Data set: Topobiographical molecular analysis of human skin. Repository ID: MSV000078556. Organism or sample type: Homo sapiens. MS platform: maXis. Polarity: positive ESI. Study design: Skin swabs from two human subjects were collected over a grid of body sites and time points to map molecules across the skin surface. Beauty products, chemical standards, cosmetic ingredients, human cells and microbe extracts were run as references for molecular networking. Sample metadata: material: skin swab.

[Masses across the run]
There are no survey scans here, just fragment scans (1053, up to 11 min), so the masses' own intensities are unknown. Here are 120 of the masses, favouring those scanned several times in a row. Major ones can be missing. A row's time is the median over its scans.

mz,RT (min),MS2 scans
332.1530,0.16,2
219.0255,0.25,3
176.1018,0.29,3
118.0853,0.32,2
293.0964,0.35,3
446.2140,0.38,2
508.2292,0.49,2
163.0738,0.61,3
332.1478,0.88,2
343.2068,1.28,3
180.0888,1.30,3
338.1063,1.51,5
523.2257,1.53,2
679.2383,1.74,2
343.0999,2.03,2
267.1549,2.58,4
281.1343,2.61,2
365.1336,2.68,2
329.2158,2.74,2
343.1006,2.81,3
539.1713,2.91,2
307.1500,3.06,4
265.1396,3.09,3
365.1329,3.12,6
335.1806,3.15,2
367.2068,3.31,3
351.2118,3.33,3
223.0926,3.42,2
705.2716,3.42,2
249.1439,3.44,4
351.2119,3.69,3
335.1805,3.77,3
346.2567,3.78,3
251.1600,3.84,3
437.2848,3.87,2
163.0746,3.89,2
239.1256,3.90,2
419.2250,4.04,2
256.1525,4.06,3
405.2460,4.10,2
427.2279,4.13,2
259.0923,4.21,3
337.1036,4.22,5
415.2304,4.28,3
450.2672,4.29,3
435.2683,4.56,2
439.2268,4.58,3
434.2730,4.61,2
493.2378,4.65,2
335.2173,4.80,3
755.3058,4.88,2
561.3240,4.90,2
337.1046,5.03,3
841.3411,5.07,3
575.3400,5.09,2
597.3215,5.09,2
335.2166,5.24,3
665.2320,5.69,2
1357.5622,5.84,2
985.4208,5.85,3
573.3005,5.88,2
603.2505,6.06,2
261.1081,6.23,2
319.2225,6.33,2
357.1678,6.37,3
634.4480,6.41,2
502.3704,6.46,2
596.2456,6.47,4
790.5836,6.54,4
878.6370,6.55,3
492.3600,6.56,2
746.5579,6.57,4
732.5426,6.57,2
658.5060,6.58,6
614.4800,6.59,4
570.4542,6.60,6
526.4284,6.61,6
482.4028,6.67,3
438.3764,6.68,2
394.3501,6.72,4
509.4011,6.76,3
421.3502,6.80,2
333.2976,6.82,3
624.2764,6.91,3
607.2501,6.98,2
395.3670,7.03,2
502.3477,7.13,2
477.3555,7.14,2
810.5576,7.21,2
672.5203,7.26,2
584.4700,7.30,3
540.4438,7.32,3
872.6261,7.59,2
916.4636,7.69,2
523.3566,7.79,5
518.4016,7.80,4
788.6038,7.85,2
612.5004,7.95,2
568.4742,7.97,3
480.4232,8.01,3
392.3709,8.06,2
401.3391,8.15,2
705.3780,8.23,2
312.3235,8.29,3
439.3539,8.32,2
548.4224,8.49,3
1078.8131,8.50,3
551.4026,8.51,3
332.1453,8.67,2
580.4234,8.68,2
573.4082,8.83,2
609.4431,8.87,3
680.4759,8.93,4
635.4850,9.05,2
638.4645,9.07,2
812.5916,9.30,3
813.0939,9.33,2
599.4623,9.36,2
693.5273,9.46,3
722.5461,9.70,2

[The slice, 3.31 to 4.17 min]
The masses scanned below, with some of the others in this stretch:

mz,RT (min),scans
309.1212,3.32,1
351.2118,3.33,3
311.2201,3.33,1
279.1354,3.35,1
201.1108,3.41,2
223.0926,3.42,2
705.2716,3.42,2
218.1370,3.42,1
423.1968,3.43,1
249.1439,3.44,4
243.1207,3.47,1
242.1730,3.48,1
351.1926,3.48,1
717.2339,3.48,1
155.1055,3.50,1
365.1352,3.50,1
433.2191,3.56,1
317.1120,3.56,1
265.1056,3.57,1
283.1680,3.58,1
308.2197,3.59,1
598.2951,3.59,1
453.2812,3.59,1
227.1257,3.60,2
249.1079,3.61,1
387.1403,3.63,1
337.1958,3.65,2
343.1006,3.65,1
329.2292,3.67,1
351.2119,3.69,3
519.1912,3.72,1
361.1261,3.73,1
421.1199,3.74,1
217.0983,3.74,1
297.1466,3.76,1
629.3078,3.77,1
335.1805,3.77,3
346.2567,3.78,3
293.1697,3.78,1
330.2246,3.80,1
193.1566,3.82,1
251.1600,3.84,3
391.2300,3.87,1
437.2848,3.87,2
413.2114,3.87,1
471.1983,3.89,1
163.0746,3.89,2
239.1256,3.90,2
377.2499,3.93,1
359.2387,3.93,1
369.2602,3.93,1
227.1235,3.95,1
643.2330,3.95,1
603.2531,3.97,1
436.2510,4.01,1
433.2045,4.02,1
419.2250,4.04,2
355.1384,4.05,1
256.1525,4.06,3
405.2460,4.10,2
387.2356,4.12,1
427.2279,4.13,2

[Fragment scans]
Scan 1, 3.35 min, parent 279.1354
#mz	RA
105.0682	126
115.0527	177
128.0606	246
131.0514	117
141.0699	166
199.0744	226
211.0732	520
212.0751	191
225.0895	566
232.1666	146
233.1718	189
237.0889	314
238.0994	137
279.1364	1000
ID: Tentative composition C19H19O2+. May be an in-source fragment.
Assigned peaks: 105.0682 C8H9+; 115.0527 C9H7+; 141.0699 C11H9+; 199.0744 C13H11O2+ (loss of C6H8); 211.0732 C14H11O2+ (loss of C5H8); 225.0895 C15H13O2+ (loss of C4H6); 237.0889 C16H13O2+ (loss of C3H6); 279.1364 C19H19O2+ precursor

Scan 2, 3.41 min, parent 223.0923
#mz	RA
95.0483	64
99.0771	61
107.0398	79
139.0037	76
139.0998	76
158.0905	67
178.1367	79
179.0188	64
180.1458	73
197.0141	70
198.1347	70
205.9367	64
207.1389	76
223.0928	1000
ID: Tentative composition C10H16NaO4+. Another ion of the same compound would help confirm this.

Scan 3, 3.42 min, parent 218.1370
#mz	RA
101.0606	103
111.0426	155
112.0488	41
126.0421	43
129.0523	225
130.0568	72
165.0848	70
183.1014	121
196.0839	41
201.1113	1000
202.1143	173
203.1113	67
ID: Likely formula C10H16O4 ([M+NH4]+, ion C10H20NO4+). A better scan would help confirm this.
Assigned peaks: 101.0606 C5H9O2+; 111.0426 C6H7O2+; 129.0523 C6H9O3+ (loss of C4H11NO); 183.1014 C10H15O3+ (loss of H2O + NH3); 201.1113 C10H17O4+ (loss of NH3)
Structure candidates for C10H16O4 [M+NH4]+, most likely first: 1,6-dioxacyclododecane-7,12-dione, O=C1CCCCC(=O)OCCCCO1: 12%; 2,2-dimethyl-1,4-dioxecane-5,10-dione, CC1(C)COC(=O)CCCCC(=O)O1: 10%; 2,3-dimethyl-1,4-dioxecane-5,10-dione, CC1OC(=O)CCCCC(=O)OC1C: 8%; not listed: 70%

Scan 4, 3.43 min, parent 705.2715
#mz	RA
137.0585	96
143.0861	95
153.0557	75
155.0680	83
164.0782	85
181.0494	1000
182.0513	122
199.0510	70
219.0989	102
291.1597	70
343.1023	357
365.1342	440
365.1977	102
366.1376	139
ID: Likely formula C35H44O15 ([M+H]+, ion C35H45O15+). A better scan would help confirm this.
Assigned peaks: 137.0585 C8H9O2+; 143.0861 C11H11+; 155.0680 C8H11O3+; 181.0494 C9H9O4+; 219.0989 C13H15O3+; 291.1597 C17H23O4+; 343.1023 C15H19O9+; 365.1977 C20H29O6+
Structure candidates for C35H44O15 [M+H]+, most likely first: COc1cc(CC(CO)C(CO)Cc2ccc(OC3OC(COC(=O)c4cc(OC)c(O)c(OC)c4)C(O)C(O)C3O)c(OC)c2)ccc1O (in silico): 14%; not listed: 86%

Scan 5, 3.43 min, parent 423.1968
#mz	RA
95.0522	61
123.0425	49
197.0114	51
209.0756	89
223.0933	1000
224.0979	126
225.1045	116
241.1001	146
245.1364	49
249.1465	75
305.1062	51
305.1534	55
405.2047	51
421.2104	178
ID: Appears at about the same time as scan 3, and the two masses fit one molecule, C10H16O4, as [M+NH4]+ there and [2M+Na]+ here. The ion is then C20H32NaO8+.
Assigned peaks: 209.0756 C9H14NaO4+; 305.1534 C12H26NaO7+

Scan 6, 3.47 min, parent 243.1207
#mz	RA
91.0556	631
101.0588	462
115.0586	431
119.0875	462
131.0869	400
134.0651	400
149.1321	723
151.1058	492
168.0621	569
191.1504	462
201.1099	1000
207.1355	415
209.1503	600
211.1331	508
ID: Tentative composition C12H19O5+. A better scan would help confirm this.

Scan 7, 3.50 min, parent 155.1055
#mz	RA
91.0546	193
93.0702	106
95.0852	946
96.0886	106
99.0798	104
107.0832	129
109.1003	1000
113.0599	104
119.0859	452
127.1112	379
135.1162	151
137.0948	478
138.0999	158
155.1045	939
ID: Tentative composition C9H15O2+. A better scan would help confirm this.
Assigned peaks: 91.0546 C7H7+; 93.0702 C7H9+ (loss of C2H6O2); 95.0852 C7H11+ (loss of C2H4O2); 99.0798 C6H11O+ (loss of C3H4O); 107.0832 C8H11+ (loss of CH4O2); 109.1003 C8H13+ (loss of CH2O2); 113.0599 C6H9O2+ (loss of C3H6); 119.0859 C9H11+ (loss of 2 H2O); 127.1112 C8H15O+ (loss of CO); 137.0948 C9H13O+ (loss of H2O); 155.1045 C9H15O2+ precursor
Structure candidates for C9H14O2 [M+H]+, most likely first: Octahydrocoumarin, trans-(-)-, O=C1CCC2CCCCC2O1: 18%; Boschnialactone, CC1CCC2CC(=O)OCC12: 3%; not listed: 79%

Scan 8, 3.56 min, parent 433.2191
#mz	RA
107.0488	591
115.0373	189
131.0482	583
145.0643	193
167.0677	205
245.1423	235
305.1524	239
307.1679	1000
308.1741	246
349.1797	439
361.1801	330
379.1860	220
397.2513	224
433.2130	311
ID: Likely formula C24H32O7 ([M+H]+, ion C24H33O7+). A better scan would help confirm this.
Assigned peaks: 107.0488 C7H7O+; 115.0373 C5H7O3+; 131.0482 C9H7O+; 145.0643 C10H9O+; 167.0677 C9H11O3+; 305.1524 C21H21O2+; 307.1679 C21H23O2+; 349.1797 C23H25O3+; 361.1801 C24H25O3+; 379.1860 C24H27O4+ (loss of 3 H2O)

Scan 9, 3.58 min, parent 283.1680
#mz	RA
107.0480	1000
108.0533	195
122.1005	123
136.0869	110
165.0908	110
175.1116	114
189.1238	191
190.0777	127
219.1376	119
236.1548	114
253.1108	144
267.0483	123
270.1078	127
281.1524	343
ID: Tentative composition C19H23O2+. A better scan would help confirm this.

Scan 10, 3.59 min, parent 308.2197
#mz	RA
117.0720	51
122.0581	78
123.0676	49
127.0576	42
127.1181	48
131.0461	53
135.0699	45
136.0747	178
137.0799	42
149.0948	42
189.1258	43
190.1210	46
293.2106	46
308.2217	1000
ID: Tentative composition C18H30NO3+. A better scan would help confirm this.

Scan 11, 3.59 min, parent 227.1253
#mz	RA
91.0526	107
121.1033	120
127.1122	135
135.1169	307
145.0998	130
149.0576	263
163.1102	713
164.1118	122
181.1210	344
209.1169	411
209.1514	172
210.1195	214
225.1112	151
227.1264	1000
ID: Likely formula C12H18O4 ([M+H]+, ion C12H19O4+).
Assigned peaks: 91.0526 C7H7+; 127.1122 C8H15O+; 135.1169 C10H15+ (loss of C2H4O4); 145.0998 C11H13+; 149.0576 C9H9O2+; 163.1102 C11H15O+ (loss of CH2O2 + H2O); 181.1210 C11H17O2+ (loss of CH2O2); 209.1169 C12H17O3+ (loss of H2O); 227.1264 C12H19O4+ precursor

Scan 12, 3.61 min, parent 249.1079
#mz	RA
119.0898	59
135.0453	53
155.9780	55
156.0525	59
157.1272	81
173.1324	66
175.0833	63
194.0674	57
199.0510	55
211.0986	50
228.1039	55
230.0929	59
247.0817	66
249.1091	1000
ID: Elutes with scan 11, and together they fit one molecule, C12H18O4, as [M+H]+ there and [M+Na]+ here. That would make the ion C12H18NaO4+.

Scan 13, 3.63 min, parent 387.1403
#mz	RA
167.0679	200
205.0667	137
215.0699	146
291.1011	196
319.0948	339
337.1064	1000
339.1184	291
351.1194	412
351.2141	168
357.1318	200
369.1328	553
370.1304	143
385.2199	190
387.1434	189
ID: Tentative composition C21H23O7+.
Assigned peaks: 167.0679 C9H11O3+; 215.0699 C13H11O3+; 291.1011 C19H15O3+; 319.0948 C20H15O4+; 337.1064 C20H17O5+; 339.1184 C20H19O5+ (loss of CH4O2); 351.1194 C21H19O5+ (loss of 2 H2O); 357.1318 C20H21O6+ (loss of CH2O); 369.1328 C21H21O6+ (loss of H2O); 387.1434 C21H23O7+ precursor
Structure candidates for C21H22O7 [M+H]+, most likely first: COc1cc(C2Oc3c(OC)cc(C=CC=O)cc3C2CO)cc(OC)c1O: 28%; not listed: 72%

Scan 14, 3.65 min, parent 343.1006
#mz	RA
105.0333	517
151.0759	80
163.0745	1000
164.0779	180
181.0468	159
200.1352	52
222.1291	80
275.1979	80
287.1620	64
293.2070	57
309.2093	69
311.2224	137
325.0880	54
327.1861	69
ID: Tentative composition C15H19O9+. The call may need more than this one scan.
Assigned peaks: 105.0333 C7H5O+; 151.0759 C9H11O2+; 163.0745 C10H11O2+; 181.0468 C9H9O4+; 325.0880 C15H17O8+ (loss of H2O)
Structure candidates for C15H20O10 [M+H-H2O]+, most likely first: COc1cc(C(=O)OCC2OC(O)C(O)C(O)C2O)cc(OC)c1O: 19%; Benzoic acid + 1O, 2MeO, O-Hex, COc1cc(C(=O)OC2OC(CO)C(O)C(O)C2O)cc(OC)c1O: 4%; not listed: 77%

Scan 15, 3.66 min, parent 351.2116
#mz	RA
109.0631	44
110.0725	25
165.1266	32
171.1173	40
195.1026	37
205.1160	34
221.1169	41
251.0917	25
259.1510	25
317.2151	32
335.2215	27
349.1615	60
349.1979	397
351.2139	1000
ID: Tentative composition C18H32NaO5+. Another ion of the same compound would help confirm this.

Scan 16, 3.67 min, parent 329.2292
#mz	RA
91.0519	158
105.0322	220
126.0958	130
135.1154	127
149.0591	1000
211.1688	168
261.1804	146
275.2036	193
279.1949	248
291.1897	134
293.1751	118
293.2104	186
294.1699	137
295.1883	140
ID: Tentative composition C18H33O5+. A better scan would help confirm this.
Assigned peaks: 91.0519 C7H7+; 105.0322 C7H5O+; 135.1154 C10H15+; 149.0591 C9H9O2+; 211.1688 C13H23O2+; 261.1804 C17H25O2+; 279.1949 C17H27O3+; 293.2104 C18H29O3+ (loss of 2 H2O); 295.1883 C17H27O4+

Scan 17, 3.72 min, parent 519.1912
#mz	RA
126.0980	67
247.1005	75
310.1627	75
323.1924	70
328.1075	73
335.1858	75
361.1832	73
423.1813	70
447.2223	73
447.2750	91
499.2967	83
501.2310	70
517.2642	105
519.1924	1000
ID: Tentative composition C23H32N2NaO10+. Another ion of the same compound would help confirm this.

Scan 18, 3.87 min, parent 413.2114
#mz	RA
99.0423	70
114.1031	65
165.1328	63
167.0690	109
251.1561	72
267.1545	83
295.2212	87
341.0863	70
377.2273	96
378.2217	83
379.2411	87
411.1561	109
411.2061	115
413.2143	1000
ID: Composition C19H34NaO8+; not identified further. Another ion of the same compound would help confirm this.

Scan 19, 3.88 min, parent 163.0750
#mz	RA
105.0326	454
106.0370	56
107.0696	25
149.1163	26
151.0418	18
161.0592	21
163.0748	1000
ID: Composition C10H11O2+; not identified further. A better scan would help confirm this.
Assigned peaks: 105.0326 C7H5O+ (loss of C3H6O); 163.0748 C10H11O2+ precursor
Structure candidates for C10H10O2 [M+H]+, most likely first: Benzoylacetone, CC(=O)CC(=O)c1ccccc1: 26%; Allyl benzoate, C=CCOC(=O)c1ccccc1: 18%; not listed: 56%

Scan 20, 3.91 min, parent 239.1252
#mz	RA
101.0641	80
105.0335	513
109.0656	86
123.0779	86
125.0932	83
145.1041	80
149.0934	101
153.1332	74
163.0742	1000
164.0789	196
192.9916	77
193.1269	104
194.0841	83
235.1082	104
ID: Likely formula C13H18O4 ([M+H]+, ion C13H19O4+). Class: Benzene and substituted derivatives. A better scan would help confirm this.
Assigned peaks: 105.0335 C7H5O+; 109.0656 C7H9O+; 123.0779 C8H11O+; 149.0934 C10H13O+ (loss of C3H6O3); 163.0742 C10H11O2+ (loss of C3H8O2)

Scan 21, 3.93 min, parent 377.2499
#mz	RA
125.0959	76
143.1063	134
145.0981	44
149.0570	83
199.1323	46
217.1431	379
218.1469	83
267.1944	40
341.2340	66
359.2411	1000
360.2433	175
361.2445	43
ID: Tentative composition C19H37O7+.
Assigned peaks: 125.0959 C8H13O+; 143.1063 C8H15O2+; 149.0570 C9H9O2+; 199.1323 C11H19O3+; 217.1431 C11H21O4+; 267.1944 C16H27O3+; 341.2340 C19H33O5+ (loss of 2 H2O); 359.2411 C19H35O6+ (loss of H2O)

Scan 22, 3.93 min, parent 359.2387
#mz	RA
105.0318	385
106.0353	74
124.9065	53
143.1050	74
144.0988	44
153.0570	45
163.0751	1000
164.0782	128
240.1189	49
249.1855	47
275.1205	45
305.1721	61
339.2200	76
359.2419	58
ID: Tentative composition C19H35O6+. Another ion of the same compound would help confirm this.
Assigned peaks: 105.0318 C7H5O+; 143.1050 C8H15O2+; 163.0751 C10H11O2+; 249.1855 C16H25O2+; 359.2419 C19H35O6+ precursor

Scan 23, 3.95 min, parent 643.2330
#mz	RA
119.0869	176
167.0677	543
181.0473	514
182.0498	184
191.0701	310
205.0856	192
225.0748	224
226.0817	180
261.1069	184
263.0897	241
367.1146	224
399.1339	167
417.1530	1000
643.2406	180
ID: Tentative composition C33H39O13+. A better scan would help confirm this.
Assigned peaks: 167.0677 C9H11O3+; 181.0473 C9H9O4+; 191.0701 C11H11O3+; 205.0856 C12H13O3+; 225.0748 C11H13O5+; 263.0897 C14H15O5+; 367.1146 C21H19O6+; 643.2406 C33H39O13+ precursor

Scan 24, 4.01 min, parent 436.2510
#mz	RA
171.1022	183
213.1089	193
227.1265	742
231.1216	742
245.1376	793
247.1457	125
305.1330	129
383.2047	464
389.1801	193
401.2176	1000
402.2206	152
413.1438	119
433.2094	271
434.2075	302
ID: Tentative composition C20H38NO9+.
Assigned peaks: 171.1022 C9H15O3+; 213.1089 C11H17O4+; 227.1265 C12H19O4+; 231.1216 C11H19O5+; 245.1376 C12H21O5+; 305.1330 C17H21O5+; 383.2047 C20H31O7+ (loss of 2 H2O + NH3); 401.2176 C20H33O8+ (loss of H2O + NH3)

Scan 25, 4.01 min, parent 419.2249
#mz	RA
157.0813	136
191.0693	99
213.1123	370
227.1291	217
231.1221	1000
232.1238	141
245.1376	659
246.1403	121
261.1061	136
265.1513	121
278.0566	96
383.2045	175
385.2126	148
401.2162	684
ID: Tentative composition C20H35O9+.
Assigned peaks: 191.0693 C11H11O3+; 213.1123 C11H17O4+; 227.1291 C12H19O4+; 231.1221 C11H19O5+; 245.1376 C12H21O5+; 383.2045 C20H31O7+ (loss of 2 H2O); 401.2162 C20H33O8+ (loss of H2O)

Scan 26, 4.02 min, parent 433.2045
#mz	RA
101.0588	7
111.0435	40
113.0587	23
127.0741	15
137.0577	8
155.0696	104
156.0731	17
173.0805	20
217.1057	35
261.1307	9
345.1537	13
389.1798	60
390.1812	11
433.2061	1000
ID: [M+H]+ of C20H32O10; best candidate, uncertain: 1,4,7,14,17,20-hexaoxacyclohexacosane-8,13,21,26-tetrone, O=C1CCCCC(=O)OCCOCCOC(=O)CCCCC(=O)OCCOCCO1.
Assigned peaks: 101.0588 C5H9O2+; 111.0435 C6H7O2+; 113.0587 C6H9O2+; 127.0741 C7H11O2+; 137.0577 C8H9O2+; 155.0696 C8H11O3+; 173.0805 C8H13O4+; 217.1057 C10H17O5+; 261.1307 C12H21O6+; 345.1537 C16H25O8+ (loss of C4H8O2); 389.1798 C18H29O9+ (loss of C2H4O); 433.2061 C20H33O10+ precursor
Structure candidates for C20H32O10 [M+H]+, most likely first: 1,4,7,14,17,20-hexaoxacyclohexacosane-8,13,21,26-tetrone, O=C1CCCCC(=O)OCCOCCOC(=O)CCCCC(=O)OCCOCCO1: 65%; not listed: 35%

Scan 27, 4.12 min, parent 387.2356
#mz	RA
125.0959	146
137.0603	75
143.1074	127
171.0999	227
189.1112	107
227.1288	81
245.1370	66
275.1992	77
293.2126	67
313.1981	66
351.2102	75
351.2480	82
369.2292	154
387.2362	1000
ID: Tentative composition C20H35O7+. Another ion of the same compound would help confirm this.
Assigned peaks: 125.0959 C8H13O+; 137.0603 C8H9O2+; 143.1074 C8H15O2+; 171.0999 C9H15O3+; 189.1112 C9H17O4+; 227.1288 C12H19O4+; 245.1370 C12H21O5+; 275.1992 C18H27O2+; 293.2126 C18H29O3+ (loss of C2H6O4); 313.1981 C17H29O5+ (loss of C3H6O2); 369.2292 C20H33O6+ (loss of H2O); 387.2362 C20H35O7+ precursor

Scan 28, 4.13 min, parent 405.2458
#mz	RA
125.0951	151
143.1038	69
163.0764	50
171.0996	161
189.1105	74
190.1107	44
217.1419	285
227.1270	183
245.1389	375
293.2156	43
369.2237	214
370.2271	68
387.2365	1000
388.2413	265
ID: Tentative composition C20H37O8+.
Assigned peaks: 125.0951 C8H13O+; 171.0996 C9H15O3+; 189.1105 C9H17O4+; 217.1419 C11H21O4+; 227.1270 C12H19O4+; 245.1389 C12H21O5+; 369.2237 C20H33O6+ (loss of 2 H2O); 387.2365 C20H35O7+ (loss of H2O)

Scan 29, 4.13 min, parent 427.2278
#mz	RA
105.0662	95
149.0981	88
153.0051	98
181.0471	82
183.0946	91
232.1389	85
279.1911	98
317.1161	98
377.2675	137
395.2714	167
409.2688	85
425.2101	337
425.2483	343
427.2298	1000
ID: Composition C20H36NaO8+; not identified further. Another ion of the same compound would help confirm this.

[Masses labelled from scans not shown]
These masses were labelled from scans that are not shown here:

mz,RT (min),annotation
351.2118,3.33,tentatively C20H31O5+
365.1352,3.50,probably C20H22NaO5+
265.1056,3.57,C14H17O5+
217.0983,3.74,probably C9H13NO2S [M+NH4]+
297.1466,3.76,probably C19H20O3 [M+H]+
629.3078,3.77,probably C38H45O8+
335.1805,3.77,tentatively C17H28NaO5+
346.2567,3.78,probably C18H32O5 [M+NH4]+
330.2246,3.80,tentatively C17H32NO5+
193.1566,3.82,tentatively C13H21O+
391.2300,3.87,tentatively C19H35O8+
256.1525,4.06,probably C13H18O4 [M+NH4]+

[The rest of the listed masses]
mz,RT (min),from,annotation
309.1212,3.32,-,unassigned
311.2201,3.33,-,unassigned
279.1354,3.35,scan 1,tentatively C19H19O2+
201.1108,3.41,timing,probably [M+H]+ of the molecule that gives 218.1370 (C10H16O4)
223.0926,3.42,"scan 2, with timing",probably [M+Na]+ of the molecule that gives 218.1370 (C10H16O4)
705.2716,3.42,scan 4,probably C35H44O15 [M+H]+
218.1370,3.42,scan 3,probably C10H16O4 [M+NH4]+
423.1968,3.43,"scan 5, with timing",probably [2M+Na]+ of the molecule that gives 218.1370 (C10H16O4)
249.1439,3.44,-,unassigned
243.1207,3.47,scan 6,tentatively C12H19O5+
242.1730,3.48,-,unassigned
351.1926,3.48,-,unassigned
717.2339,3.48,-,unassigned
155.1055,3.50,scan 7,tentatively C9H15O2+
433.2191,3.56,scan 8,probably C24H32O7 [M+H]+
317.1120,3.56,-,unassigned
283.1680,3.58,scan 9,tentatively C19H23O2+
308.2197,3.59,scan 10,tentatively C18H30NO3+
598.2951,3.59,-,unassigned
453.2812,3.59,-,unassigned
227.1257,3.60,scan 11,probably C12H18O4 [M+H]+
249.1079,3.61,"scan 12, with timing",probably [M+Na]+ of the molecule that gives 227.1257 (C12H18O4)
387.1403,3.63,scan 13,tentatively C21H23O7+
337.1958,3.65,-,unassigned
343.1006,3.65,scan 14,tentatively C15H19O9+
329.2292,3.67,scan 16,tentatively C18H33O5+
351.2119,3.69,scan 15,tentatively C18H32NaO5+
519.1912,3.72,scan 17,tentatively C23H32N2NaO10+
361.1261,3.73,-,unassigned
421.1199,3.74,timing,probably [2M+Na]+ of the molecule that gives 217.0983 (C9H13NO2S)
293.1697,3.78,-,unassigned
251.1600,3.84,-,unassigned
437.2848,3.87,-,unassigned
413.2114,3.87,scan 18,probably C19H34NaO8+
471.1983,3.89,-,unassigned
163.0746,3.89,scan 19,probably C10H11O2+
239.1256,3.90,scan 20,probably C13H18O4 [M+H]+
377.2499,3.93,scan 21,tentatively C19H37O7+
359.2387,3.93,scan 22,tentatively C19H35O6+
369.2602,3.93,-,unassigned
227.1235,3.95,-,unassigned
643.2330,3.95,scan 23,tentatively C33H39O13+
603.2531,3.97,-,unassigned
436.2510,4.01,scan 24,tentatively C20H38NO9+
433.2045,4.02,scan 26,"tentatively 1,4,7,14,17,20-hexaoxacyclohexacosane-8,13,21,26-tetrone, C20H32O10 [M+H]+, usually a lab contaminant"
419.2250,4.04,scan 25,tentatively C20H35O9+
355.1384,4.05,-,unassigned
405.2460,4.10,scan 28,tentatively C20H37O8+
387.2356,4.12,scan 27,tentatively C20H35O7+
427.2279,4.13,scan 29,probably C20H36NaO8+

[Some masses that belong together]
- At 3.42 min, 4 masses probably come from one molecule, C10H16O4: 218.1370 [M+NH4]+, 201.1108 [M+H]+, 223.0926 [M+Na]+ and 423.1968 [2M+Na]+.
- At 3.60 min, 2 masses probably come from one molecule, C12H18O4: 227.1257 [M+H]+ and 249.1079 [M+Na]+.
- At 3.74 min, 2 masses probably come from one molecule, C9H13NO2S: 217.0983 [M+NH4]+ and 421.1199 [2M+Na]+.